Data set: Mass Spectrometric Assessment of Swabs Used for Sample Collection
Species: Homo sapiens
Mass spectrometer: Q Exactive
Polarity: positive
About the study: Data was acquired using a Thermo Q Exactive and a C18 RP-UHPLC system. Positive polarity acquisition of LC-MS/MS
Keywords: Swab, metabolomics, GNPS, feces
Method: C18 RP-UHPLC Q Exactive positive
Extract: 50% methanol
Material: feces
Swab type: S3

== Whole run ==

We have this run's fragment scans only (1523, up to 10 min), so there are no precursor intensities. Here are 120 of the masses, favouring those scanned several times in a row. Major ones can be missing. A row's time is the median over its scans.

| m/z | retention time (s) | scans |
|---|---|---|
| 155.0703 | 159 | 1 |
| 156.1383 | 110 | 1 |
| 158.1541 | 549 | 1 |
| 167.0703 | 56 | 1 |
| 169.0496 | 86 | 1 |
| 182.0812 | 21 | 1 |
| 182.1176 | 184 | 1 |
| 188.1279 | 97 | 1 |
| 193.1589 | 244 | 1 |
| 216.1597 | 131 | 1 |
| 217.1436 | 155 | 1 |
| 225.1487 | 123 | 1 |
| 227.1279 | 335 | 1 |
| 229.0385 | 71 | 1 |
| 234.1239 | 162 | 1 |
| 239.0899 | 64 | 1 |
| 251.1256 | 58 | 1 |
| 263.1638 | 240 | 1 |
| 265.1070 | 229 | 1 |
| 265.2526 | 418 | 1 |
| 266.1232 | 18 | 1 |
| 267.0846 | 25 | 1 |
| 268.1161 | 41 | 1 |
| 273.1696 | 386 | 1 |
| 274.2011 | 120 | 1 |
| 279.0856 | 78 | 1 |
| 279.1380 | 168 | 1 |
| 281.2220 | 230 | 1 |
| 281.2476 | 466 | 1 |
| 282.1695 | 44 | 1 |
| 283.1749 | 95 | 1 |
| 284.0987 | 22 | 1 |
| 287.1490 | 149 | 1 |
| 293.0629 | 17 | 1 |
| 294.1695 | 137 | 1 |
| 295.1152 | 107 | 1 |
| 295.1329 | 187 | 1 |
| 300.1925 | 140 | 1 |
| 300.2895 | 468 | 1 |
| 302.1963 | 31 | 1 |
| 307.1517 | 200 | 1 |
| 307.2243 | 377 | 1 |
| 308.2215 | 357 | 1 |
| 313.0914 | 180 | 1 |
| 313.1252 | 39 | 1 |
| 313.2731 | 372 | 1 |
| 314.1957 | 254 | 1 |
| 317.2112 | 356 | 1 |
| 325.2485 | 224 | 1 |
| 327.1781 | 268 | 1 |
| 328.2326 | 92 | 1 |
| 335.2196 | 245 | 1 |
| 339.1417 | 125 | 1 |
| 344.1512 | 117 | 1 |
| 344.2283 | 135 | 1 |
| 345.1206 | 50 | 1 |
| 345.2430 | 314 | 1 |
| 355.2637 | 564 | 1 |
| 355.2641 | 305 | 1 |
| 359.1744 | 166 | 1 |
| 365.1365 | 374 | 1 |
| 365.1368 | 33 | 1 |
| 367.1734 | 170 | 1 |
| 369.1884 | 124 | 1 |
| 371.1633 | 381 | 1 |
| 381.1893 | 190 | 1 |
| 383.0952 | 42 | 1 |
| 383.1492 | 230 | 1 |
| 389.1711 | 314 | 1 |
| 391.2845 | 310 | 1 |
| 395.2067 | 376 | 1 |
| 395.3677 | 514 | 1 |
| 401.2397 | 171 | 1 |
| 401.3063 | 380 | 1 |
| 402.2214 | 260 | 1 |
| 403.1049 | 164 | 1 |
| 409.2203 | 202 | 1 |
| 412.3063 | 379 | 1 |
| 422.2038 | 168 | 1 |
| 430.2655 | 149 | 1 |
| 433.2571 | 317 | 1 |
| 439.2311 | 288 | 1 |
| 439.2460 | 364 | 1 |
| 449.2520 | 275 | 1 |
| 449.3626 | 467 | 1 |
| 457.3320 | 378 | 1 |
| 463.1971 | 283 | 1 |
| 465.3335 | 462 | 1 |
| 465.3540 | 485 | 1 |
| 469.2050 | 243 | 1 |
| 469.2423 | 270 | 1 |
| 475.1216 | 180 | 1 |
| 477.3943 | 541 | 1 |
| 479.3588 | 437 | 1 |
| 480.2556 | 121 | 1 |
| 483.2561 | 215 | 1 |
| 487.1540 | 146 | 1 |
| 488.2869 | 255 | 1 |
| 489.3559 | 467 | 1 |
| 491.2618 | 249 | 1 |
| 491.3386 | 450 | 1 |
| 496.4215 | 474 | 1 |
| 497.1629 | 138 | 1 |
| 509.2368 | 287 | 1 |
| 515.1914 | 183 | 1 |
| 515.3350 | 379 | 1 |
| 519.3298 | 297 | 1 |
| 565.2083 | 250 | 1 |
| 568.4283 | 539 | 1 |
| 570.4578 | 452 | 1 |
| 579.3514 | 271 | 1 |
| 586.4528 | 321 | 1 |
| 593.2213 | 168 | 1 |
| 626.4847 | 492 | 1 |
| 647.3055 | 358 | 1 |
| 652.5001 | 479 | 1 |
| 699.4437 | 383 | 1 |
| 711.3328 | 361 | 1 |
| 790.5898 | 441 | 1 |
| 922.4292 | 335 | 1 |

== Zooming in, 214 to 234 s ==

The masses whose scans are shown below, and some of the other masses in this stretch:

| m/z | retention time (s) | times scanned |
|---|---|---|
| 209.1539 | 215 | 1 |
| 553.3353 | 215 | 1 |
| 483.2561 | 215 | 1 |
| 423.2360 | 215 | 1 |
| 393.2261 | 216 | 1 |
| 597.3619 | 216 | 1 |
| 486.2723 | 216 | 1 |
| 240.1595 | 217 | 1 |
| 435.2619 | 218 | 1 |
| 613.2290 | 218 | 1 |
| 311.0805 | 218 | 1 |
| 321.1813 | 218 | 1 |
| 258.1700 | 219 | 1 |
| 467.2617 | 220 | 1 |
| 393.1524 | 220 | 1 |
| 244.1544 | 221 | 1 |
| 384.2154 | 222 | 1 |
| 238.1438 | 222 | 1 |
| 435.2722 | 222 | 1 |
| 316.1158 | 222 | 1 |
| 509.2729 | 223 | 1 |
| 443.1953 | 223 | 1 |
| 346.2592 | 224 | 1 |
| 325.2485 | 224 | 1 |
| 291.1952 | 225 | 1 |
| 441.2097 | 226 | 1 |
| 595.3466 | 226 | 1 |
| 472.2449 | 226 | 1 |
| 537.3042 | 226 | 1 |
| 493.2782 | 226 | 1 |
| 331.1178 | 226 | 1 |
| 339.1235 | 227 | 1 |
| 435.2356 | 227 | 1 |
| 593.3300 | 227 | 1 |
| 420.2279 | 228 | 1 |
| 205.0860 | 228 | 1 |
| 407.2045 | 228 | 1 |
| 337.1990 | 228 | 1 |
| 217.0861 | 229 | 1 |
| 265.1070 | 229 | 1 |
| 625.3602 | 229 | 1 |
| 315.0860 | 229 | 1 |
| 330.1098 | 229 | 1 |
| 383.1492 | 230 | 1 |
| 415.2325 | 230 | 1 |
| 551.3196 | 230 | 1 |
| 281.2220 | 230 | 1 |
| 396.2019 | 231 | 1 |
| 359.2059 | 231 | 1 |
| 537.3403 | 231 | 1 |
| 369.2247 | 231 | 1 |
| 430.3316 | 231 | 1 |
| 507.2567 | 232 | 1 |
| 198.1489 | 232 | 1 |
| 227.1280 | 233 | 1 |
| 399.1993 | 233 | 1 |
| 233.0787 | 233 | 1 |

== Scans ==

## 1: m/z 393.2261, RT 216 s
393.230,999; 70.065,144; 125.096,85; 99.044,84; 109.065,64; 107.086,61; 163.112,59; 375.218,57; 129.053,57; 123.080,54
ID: By mass alone: 163.112 C11H15O+, 125.096 C8H13O+, 123.080 C8H11O+, 109.065 C7H9O+, 107.086 C8H11+, 99.044 C5H7O2+, 70.065 C4H8N+. No confident formula. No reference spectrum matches.

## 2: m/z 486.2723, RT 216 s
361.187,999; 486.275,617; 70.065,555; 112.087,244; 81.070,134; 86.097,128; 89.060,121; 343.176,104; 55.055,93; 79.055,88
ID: By mass alone: 112.087 C5H10N3+, 89.060 C4H9O2+, 86.097 C5H12N+, 81.070 C6H9+, 79.055 C6H7+, 70.065 C4H8N+, 55.055 C4H7+. No confident formula. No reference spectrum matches.

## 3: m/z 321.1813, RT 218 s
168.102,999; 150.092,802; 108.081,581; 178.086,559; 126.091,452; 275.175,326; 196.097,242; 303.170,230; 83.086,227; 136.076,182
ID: Likely formula C17H24N2O4 ([M+H]+, ion C17H25N2O4+).
Assigned peaks:
- m/z 83.086 C6H11+
- m/z 108.081 C7H10N+
- m/z 126.091 C7H12NO+ (loss of C10H13NO3)
- m/z 136.076 C8H10NO+ (loss of C9H15NO3)
- m/z 150.092 C9H12NO+ (loss of C8H13NO3)
- m/z 168.102 C9H14NO2+ (loss of C8H11NO2)
- m/z 178.086 C10H12NO2+ (loss of C7H13NO2)
- m/z 196.097 C10H14NO3+ (loss of C7H11NO)
- m/z 275.175 C16H23N2O2+ (loss of CH2O2)
- m/z 303.170 C17H23N2O3+ (loss of H2O)

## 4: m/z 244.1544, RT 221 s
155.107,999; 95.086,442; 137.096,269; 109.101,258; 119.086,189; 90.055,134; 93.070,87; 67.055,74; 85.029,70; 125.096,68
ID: The ion is C12H22NO4+.
Assigned peaks:
- m/z 67.055 C5H7+ (loss of C7H15NO4)
- m/z 85.029 C4H5O2+ (loss of C8H17NO2)
- m/z 90.055 C3H8NO2+ (loss of C9H14O2)
- m/z 93.070 C7H9+ (loss of C5H13NO4)
- m/z 95.086 C7H11+ (loss of C5H11NO4)
- m/z 109.101 C8H13+ (loss of C4H9NO4)
- m/z 119.086 C9H11+
- m/z 125.096 C8H13O+ (loss of C4H9NO3)
- m/z 137.096 C9H13O+ (loss of C3H9NO3)
- m/z 155.107 C9H15O2+ (loss of C3H7NO2)

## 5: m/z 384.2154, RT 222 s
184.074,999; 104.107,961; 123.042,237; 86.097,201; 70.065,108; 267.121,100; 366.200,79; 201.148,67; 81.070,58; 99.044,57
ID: Tentatively the lipid LPC 8:0 (C16H34NO7P, [M+H]+).
Assigned peaks:
- m/z 70.065 C4H8N+
- m/z 81.070 C6H9+
- m/z 86.097 C5H12N+
- m/z 99.044 C5H7O2+
- m/z 104.107 C5H14NO+
- m/z 184.074 C5H15NO4P+
- m/z 201.148 C11H21O3+ (loss of C5H14NO4P)

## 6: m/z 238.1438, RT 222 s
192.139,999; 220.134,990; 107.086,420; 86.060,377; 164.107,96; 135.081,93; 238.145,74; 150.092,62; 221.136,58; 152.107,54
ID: Likely formula C13H19NO3 ([M+H]+, ion C13H20NO3+).
Assigned peaks:
- m/z 86.060 C4H8NO+ (loss of C9H12O2)
- m/z 107.086 C8H11+ (loss of C5H9NO3)
- m/z 135.081 C9H11O+ (loss of C4H9NO2)
- m/z 150.092 C9H12NO+ (loss of C4H8O2)
- m/z 152.107 C9H14NO+ (loss of C4H6O2)
- m/z 164.107 C10H14NO+ (loss of C3H6O2)
- m/z 192.139 C12H18NO+ (loss of CH2O2)
- m/z 220.134 C13H18NO2+ (loss of H2O)
- m/z 238.145 C13H20NO3+ (precursor)

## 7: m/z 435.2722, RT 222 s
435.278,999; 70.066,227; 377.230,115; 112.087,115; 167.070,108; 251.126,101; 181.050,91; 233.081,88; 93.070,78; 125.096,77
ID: By mass alone: 125.096 C8H13O+, 112.087 C5H10N3+, 93.070 C7H9+, 70.066 C4H8N+. No confident formula. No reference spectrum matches.

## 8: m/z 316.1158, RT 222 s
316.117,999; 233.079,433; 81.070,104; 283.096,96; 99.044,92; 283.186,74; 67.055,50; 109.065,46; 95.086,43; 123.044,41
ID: Best ion formula, uncertain: C15H19NNaO5+. Another ion of the same compound would help confirm this.
Assigned peaks:
- m/z 67.055 C5H7+
- m/z 81.070 C6H9+
- m/z 95.086 C7H11+
- m/z 99.044 C5H7O2+
- m/z 109.065 C7H9O+
- m/z 123.044 C7H7O2+ (loss of C8H12NNaO3)
- m/z 233.079 C11H14NaO4+ (loss of C4H5NO)
- m/z 316.117 C15H19NNaO5+ (precursor)

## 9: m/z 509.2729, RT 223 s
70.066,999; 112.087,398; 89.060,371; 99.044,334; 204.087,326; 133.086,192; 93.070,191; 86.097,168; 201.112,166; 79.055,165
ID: By mass alone: 133.086 C6H13O3+, 112.087 C5H10N3+, 99.044 C5H7O2+, 93.070 C7H9+, 89.060 C4H9O2+, 86.097 C5H12N+, 79.055 C6H7+, 70.066 C4H8N+. Candidate ion formulas, none certain: C23H37N6O7+ 0.09. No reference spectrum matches.

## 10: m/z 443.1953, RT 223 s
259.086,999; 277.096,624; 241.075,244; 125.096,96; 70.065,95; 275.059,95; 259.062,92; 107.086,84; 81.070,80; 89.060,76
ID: By mass alone: 125.096 C8H13O+, 107.086 C8H11+, 89.060 C4H9O2+, 81.070 C6H9+, 70.065 C4H8N+. No confident formula. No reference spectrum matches.

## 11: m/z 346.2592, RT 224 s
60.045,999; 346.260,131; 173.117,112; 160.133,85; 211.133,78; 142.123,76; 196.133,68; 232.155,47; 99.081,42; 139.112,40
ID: Candidate ion formulas, none certain: C18H36NO5+ 0.65. Under C18H36NO5+: assigned ions: 232.155 C11H22NO4+, 173.117 C9H17O3+, 160.133 C8H18NO2+, 142.123 C8H16NO+, 139.112 C9H15O+, 99.081 C6H11O+, 60.045 C2H6NO+. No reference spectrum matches.

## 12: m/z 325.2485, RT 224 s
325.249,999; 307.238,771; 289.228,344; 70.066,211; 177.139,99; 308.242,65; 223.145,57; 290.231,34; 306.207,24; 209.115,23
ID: Likely formula C18H32N2O3 ([M+H]+, ion C18H33N2O3+).
Assigned peaks:
- m/z 70.066 C4H8N+
- m/z 177.139 C11H17N2+ (loss of C7H16O3)
- m/z 223.145 C12H19N2O2+ (loss of C6H14O)
- m/z 289.228 C18H29N2O+ (loss of 2 H2O)
- m/z 307.238 C18H31N2O2+ (loss of H2O)
- m/z 325.249 C18H33N2O3+ (precursor)

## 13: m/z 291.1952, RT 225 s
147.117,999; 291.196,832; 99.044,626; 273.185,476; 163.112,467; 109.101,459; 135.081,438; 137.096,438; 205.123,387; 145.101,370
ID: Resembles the [M+H]+ spectrum of Normethandrone (CC1(O)CCC2C3CCC4=CC(=O)CCC4C3CCC21C, m/z 289.2162); the precursor differs by +O -CH2. Formula C18H26O3, [M+H]+. The scaffold is a hypothesis.
Assigned peaks:
- m/z 109.101 C8H13+ (loss of C10H14O3)
- m/z 135.081 C9H11O+ (loss of C9H16O2)
- m/z 137.096 C9H13O+ (loss of C9H14O2)
- m/z 145.101 C11H13+ (loss of C7H14O3)
- m/z 147.117 C11H15+ (loss of C7H12O3)
- m/z 163.112 C11H15O+ (loss of C7H12O2)
- m/z 273.185 C18H25O2+ (loss of H2O)
- m/z 291.196 C18H27O3+ (precursor)

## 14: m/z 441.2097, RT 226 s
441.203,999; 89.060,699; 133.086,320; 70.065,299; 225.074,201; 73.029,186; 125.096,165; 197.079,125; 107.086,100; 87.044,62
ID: By mass alone: 133.086 C6H13O3+, 125.096 C8H13O+, 107.086 C8H11+, 89.060 C4H9O2+, 87.044 C4H7O2+, 73.029 C3H5O2+, 70.065 C4H8N+. No confident formula. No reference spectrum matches.

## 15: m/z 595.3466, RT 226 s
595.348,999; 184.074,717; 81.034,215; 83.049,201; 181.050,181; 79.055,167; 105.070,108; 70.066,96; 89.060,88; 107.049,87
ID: By mass alone: 107.049 C7H7O+, 105.070 C8H9+, 89.060 C4H9O2+, 83.049 C5H7O+, 81.034 C5H5O+, 79.055 C6H7+, 70.066 C4H8N+. No confident formula. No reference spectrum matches.

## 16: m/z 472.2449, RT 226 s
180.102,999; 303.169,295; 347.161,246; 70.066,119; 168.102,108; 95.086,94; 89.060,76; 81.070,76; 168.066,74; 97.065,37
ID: Best ion formula, uncertain: C25H34N3O6+. This spectrum alone may not be enough to confirm it.
Possible structures for C25H33N3O6 [M+H]+ (probability):
- O=C(C=Cc1ccc(O)c(O)c1)NCCCCNCCCNC(=O)CCc1ccc(O)c(O)c1 (0.14)
- NCCCCN(CCCNC(=O)CCc1ccc(O)c(O)c1)C(=O)C=Cc1ccc(O)c(O)c1 (in silico) (0.03)
- other (0.83)
Assigned peaks:
- m/z 70.066 C4H8N+
- m/z 81.070 C6H9+
- m/z 95.086 C7H11+
- m/z 168.066 C8H10NO3+
- m/z 168.102 C9H14NO2+
- m/z 180.102 C10H14NO2+
- m/z 347.161 C18H23N2O5+ (loss of C7H11NO)

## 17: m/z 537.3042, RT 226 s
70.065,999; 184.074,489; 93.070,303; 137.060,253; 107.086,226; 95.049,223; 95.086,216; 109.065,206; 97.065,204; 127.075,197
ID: By mass alone: 127.075 C7H11O2+, 109.065 C7H9O+, 107.086 C8H11+, 97.065 C6H9O+, 95.086 C7H11+, 95.049 C6H7O+, 93.070 C7H9+, 70.065 C4H8N+. No confident formula. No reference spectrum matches.

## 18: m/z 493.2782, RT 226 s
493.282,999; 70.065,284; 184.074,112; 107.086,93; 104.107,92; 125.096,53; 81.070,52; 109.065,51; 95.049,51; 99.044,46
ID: By mass alone: 125.096 C8H13O+, 109.065 C7H9O+, 107.086 C8H11+, 104.107 C5H14NO+, 99.044 C5H7O2+, 95.049 C6H7O+, 81.070 C6H9+, 70.065 C4H8N+. No confident formula. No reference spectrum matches.

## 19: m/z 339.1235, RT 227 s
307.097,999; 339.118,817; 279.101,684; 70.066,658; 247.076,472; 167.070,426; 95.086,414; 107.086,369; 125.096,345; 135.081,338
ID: By mass alone: 135.081 C9H11O+, 125.096 C8H13O+, 107.086 C8H11+, 95.086 C7H11+, 70.066 C4H8N+. No confident formula. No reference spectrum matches.

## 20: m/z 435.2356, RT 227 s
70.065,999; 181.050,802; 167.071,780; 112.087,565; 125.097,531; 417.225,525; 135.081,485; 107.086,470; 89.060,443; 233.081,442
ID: Neutral losses: H2O to 417.225. By mass alone: 135.081 C9H11O+, 125.097 C8H13O+, 112.087 C5H10N3+, 107.086 C8H11+, 89.060 C4H9O2+, 70.065 C4H8N+. Candidate ion formulas, none certain: C20H31N6O5+ 0.46. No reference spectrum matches.

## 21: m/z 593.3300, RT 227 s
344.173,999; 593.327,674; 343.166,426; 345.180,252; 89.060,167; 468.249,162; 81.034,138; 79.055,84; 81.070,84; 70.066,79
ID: By mass alone: 89.060 C4H9O2+, 81.070 C6H9+, 81.034 C5H5O+, 79.055 C6H7+, 70.066 C4H8N+. No confident formula. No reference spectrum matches.

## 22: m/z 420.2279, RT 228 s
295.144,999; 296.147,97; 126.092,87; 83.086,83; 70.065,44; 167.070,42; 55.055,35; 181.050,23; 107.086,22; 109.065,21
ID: Best ion formula, uncertain: C25H30N3O3+.
Assigned peaks:
- m/z 70.065 C4H8N+
- m/z 83.086 C6H11+
- m/z 126.092 C7H12NO+
- m/z 167.070 C9H11O3+
- m/z 295.144 C18H19N2O2+ (loss of C7H11NO)

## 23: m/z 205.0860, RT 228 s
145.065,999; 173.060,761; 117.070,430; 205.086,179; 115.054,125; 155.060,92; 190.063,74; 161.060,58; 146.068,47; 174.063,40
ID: The ion is C12H13O3+.
Assigned peaks:
- m/z 115.054 C9H7+ (loss of C3H6O3)
- m/z 117.070 C9H9+ (loss of C3H4O3)
- m/z 145.065 C10H9O+ (loss of C2H4O2)
- m/z 161.060 C10H9O2+ (loss of C2H4O)
- m/z 173.060 C11H9O2+ (loss of CH4O)
- m/z 205.086 C12H13O3+ (precursor)

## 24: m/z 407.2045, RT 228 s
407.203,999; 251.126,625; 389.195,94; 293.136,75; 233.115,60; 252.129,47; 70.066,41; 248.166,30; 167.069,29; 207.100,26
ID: Likely formula C20H32O7 ([M+Na]+, ion C20H32NaO7+). This scan alone may not settle the call.
Assigned peaks:
- m/z 167.069 C7H12NaO3+
- m/z 207.100 C10H16NaO3+
- m/z 233.115 C12H18NaO3+ (loss of C8H14O4)
- m/z 251.126 C12H20NaO4+ (loss of C8H12O3)
- m/z 293.136 C14H22NaO5+ (loss of C6H10O2)
- m/z 389.195 C20H30NaO6+ (loss of H2O)
- m/z 407.203 C20H32NaO7+ (precursor)

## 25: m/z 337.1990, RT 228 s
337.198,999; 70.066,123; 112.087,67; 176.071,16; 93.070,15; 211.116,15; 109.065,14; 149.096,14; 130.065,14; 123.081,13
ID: Candidate ion formulas, none certain: C15H25N6O3+ 0.57. The first would be C15H24N6O3 as [M+H]+. Under C15H25N6O3+: fragment formulas: 176.071 C10H10NO2+, 149.096 C10H13O+, 130.065 C9H8N+, 123.081 C8H11O+, 112.087 C5H10N3+, 109.065 C7H9O+, 93.070 C7H9+, 70.066 C4H8N+. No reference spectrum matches.

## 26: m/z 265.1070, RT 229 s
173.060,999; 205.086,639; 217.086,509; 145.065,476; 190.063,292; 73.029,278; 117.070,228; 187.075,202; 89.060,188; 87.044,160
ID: The ion is C14H17O5+.
Assigned peaks:
- m/z 73.029 C3H5O2+ (loss of C11H12O3)
- m/z 87.044 C4H7O2+ (loss of C10H10O3)
- m/z 89.060 C4H9O2+ (loss of C10H8O3)
- m/z 117.070 C9H9+ (loss of C5H8O5)
- m/z 145.065 C10H9O+ (loss of C4H8O4)
- m/z 173.060 C11H9O2+ (loss of C3H8O3)
- m/z 187.075 C12H11O2+ (loss of C2H6O3)
- m/z 190.063 C11H10O3+•
- m/z 205.086 C12H13O3+ (loss of C2H4O2)
- m/z 217.086 C13H13O3+ (loss of CH4O2)

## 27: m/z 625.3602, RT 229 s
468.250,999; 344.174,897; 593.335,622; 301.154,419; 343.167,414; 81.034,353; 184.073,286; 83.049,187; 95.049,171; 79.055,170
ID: Likely formula C34H48N4O7 ([M+H]+, ion C34H49N4O7+). Class: Tetrapyrroles and derivatives. This scan alone may not settle the call.
Assigned peaks:
- m/z 79.055 C6H7+
- m/z 81.034 C5H5O+
- m/z 83.049 C5H7O+
- m/z 95.049 C6H7O+
- m/z 301.154 C17H21N2O3+
- m/z 343.167 C19H23N2O4+
- m/z 344.174 C19H24N2O4+•
- m/z 468.250 C26H34N3O5+ (loss of C8H15NO2)
- m/z 593.335 C33H45N4O6+ (loss of CH4O)

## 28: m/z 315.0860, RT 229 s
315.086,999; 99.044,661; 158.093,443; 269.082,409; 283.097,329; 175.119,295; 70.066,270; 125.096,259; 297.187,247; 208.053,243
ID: Neutral losses: CH2O2 to 269.082. By mass alone: 158.093 C6H12N3O2+, 125.096 C8H13O+, 99.044 C5H7O2+, 70.066 C4H8N+. No confident formula. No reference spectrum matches.

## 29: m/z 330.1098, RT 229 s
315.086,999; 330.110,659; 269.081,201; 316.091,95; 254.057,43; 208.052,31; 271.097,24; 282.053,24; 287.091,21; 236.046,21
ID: Likely metal adduct ion.

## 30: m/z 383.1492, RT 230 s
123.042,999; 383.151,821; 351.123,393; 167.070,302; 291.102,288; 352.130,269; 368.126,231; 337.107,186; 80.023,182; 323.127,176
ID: Neutral losses: CH4O to 351.123, C2H6O to 337.107, C2H4O2 to 323.127. No confident formula. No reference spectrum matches.

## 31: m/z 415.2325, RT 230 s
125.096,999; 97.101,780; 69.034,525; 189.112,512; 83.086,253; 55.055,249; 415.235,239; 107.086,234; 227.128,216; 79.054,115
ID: Likely formula C21H34O8 ([M+H]+, ion C21H35O8+).
Assigned peaks:
- m/z 55.055 C4H7+
- m/z 69.034 C4H5O+
- m/z 79.054 C6H7+
- m/z 83.086 C6H11+
- m/z 97.101 C7H13+
- m/z 107.086 C8H11+
- m/z 125.096 C8H13O+
- m/z 189.112 C9H17O4+
- m/z 227.128 C12H19O4+ (loss of C9H16O4)
- m/z 415.235 C21H35O8+ (precursor)

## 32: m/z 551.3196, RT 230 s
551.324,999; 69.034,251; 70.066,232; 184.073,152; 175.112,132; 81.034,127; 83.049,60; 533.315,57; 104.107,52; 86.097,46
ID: By mass alone: 104.107 C5H14NO+, 86.097 C5H12N+, 83.049 C5H7O+, 81.034 C5H5O+, 70.066 C4H8N+, 69.034 C4H5O+. No confident formula. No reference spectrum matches.

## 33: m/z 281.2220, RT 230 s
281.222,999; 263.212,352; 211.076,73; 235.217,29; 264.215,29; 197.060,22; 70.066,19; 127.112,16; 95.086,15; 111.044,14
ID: Likely formula C16H28N2O2 ([M+H]+, ion C16H29N2O2+).
Assigned peaks:
- m/z 70.066 C4H8N+
- m/z 95.086 C7H11+ (loss of C9H18N2O2)
- m/z 127.112 C8H15O+ (loss of C8H14N2O)
- m/z 235.217 C15H27N2+ (loss of CH2O2)
- m/z 263.212 C16H27N2O+ (loss of H2O)
- m/z 281.222 C16H29N2O2+ (precursor)

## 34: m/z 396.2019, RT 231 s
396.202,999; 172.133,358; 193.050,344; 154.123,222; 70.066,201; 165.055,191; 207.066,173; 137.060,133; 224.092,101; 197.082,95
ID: Level 4: C20H29NO7 | [M+H]+.
Assigned peaks:
- m/z 70.066 C4H8N+
- m/z 137.060 C8H9O2+
- m/z 154.123 C9H16NO+
- m/z 165.055 C9H9O3+
- m/z 172.133 C9H18NO2+
- m/z 193.050 C10H9O4+
- m/z 197.082 C10H13O4+ (loss of C10H17NO3)
- m/z 207.066 C11H11O4+ (loss of C9H19NO3)
- m/z 224.092 C11H14NO4+ (loss of C9H16O3)
- m/z 396.202 C20H30NO7+ (precursor)

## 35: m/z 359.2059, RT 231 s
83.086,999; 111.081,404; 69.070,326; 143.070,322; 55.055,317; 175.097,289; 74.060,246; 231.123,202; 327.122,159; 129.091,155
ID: Best ion formula, uncertain: C18H31O7+.
Possible structures for C18H30O7 [M+H]+ (probability):
- 9-[(8-carboxyoctanoyl)oxy]-9-oxononanoic acid, O=C(O)CCCCCCCC(=O)OC(=O)CCCCCCCC(=O)O (0.16)
- other (0.84)
Assigned peaks:
- m/z 55.055 C4H7+
- m/z 69.070 C5H9+
- m/z 83.086 C6H11+
- m/z 111.081 C7H11O+
- m/z 129.091 C7H13O2+
- m/z 143.070 C7H11O3+
- m/z 175.097 C8H15O4+ (loss of C10H16O3)
- m/z 231.123 C11H19O5+ (loss of C7H12O2)

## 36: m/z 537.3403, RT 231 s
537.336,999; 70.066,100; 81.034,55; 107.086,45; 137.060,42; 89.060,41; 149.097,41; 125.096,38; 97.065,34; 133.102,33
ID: By mass alone: 149.097 C10H13O+, 133.102 C10H13+, 125.096 C8H13O+, 107.086 C8H11+, 97.065 C6H9O+, 89.060 C4H9O2+, 81.034 C5H5O+, 70.066 C4H8N+. No confident formula. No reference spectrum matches.

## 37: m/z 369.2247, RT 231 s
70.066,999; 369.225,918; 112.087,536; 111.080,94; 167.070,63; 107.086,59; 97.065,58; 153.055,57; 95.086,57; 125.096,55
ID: [M+H]+ of C16H28N6O4; a weak lead is H-arg-pro-pro-oh sulfate salt, NC(N)=NCCCC(N)C(=O)N1CCCC1C(=O)N1CCCC1C(=O)O or something close to it.
Assigned peaks:
- m/z 70.066 C4H8N+
- m/z 95.086 C7H11+
- m/z 97.065 C6H9O+
- m/z 107.086 C8H11+
- m/z 111.080 C7H11O+
- m/z 112.087 C5H10N3+
- m/z 125.096 C8H13O+
- m/z 153.055 C8H9O3+
- m/z 167.070 C9H11O3+
- m/z 369.225 C16H29N6O4+ (precursor)

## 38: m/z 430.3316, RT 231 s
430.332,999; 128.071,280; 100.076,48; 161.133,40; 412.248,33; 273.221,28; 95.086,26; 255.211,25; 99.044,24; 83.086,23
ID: The ion is C27H44NO3+.
Assigned peaks:
- m/z 83.086 C6H11+
- m/z 95.086 C7H11+
- m/z 99.044 C5H7O2+
- m/z 100.076 C5H10NO+
- m/z 128.071 C6H10NO2+
- m/z 161.133 C12H17+
- m/z 255.211 C19H27+ (loss of C8H17NO3)
- m/z 273.221 C19H29O+ (loss of C8H15NO2)
- m/z 430.332 C27H44NO3+ (precursor)

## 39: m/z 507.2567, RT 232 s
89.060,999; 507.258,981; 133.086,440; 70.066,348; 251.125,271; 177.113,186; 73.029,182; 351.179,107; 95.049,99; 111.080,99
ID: By mass alone: 133.086 C6H13O3+, 111.080 C7H11O+, 95.049 C6H7O+, 89.060 C4H9O2+, 73.029 C3H5O2+, 70.066 C4H8N+. No confident formula. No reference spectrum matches.

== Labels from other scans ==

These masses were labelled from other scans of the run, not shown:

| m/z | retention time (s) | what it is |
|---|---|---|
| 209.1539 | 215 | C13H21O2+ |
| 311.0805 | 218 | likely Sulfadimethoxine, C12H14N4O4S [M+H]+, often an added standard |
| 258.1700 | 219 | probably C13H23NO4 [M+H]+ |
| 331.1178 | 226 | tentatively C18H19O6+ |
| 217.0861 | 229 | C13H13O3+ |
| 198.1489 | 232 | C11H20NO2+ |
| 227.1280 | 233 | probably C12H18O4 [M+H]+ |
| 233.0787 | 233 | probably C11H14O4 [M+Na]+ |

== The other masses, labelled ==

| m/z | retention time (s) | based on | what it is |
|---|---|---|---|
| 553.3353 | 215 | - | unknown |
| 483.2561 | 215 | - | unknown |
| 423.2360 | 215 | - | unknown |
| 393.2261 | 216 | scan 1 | unknown |
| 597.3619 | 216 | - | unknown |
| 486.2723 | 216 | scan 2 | unknown |
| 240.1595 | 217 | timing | probably [M+H-H2O]+ of the molecule that gives 258.1700 (C13H23NO4) |
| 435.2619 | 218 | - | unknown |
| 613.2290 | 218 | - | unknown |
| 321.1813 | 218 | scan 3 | probably C17H24N2O4 [M+H]+ |
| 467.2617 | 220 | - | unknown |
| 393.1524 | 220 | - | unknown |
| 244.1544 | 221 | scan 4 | C12H22NO4+ |
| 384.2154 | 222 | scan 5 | tentatively LPC 8:0, C16H34NO7P [M+H]+ |
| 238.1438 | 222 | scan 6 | probably C13H19NO3 [M+H]+ |
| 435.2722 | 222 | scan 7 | unknown |
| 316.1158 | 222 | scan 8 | tentatively C15H19NNaO5+ |
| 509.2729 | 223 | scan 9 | unknown |
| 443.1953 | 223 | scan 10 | unknown |
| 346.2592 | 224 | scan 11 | unknown |
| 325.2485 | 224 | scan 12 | probably C18H32N2O3 [M+H]+ |
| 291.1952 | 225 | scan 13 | probably C18H26O3 [M+H]+ |
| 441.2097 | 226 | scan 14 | unknown |
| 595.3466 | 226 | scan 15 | unknown |
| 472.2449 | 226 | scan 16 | tentatively C25H34N3O6+ |
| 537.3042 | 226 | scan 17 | unknown |
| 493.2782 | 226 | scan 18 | unknown |
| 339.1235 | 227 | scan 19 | unknown |
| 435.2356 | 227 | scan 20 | unknown |
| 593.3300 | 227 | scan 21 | unknown |
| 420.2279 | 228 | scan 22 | tentatively C25H30N3O3+ |
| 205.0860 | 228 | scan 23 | C12H13O3+ |
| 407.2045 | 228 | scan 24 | probably C20H32O7 [M+Na]+ |
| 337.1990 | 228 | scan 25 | unknown |
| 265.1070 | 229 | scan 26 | C14H17O5+ |
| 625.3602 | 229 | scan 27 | probably C34H48N4O7 [M+H]+ |
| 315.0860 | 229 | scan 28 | unknown |
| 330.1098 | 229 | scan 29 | probably a metal adduct ion |
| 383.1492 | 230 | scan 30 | unknown |
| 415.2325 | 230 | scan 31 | probably C21H34O8 [M+H]+ |
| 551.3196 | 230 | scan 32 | unknown |
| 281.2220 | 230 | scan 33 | probably C16H28N2O2 [M+H]+ |
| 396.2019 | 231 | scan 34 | probably C20H29NO7 [M+H]+ |
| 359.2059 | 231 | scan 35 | tentatively C18H31O7+ |
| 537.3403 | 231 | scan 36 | unknown |
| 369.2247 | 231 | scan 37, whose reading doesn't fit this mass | unknown |
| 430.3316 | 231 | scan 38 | C27H44NO3+ |
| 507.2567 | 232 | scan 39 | unknown |
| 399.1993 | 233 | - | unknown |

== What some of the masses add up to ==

- At 219 s, 2 masses probably come from one molecule, C13H23NO4: 258.1700 [M+H]+ and 240.1595 [M+H-H2O]+.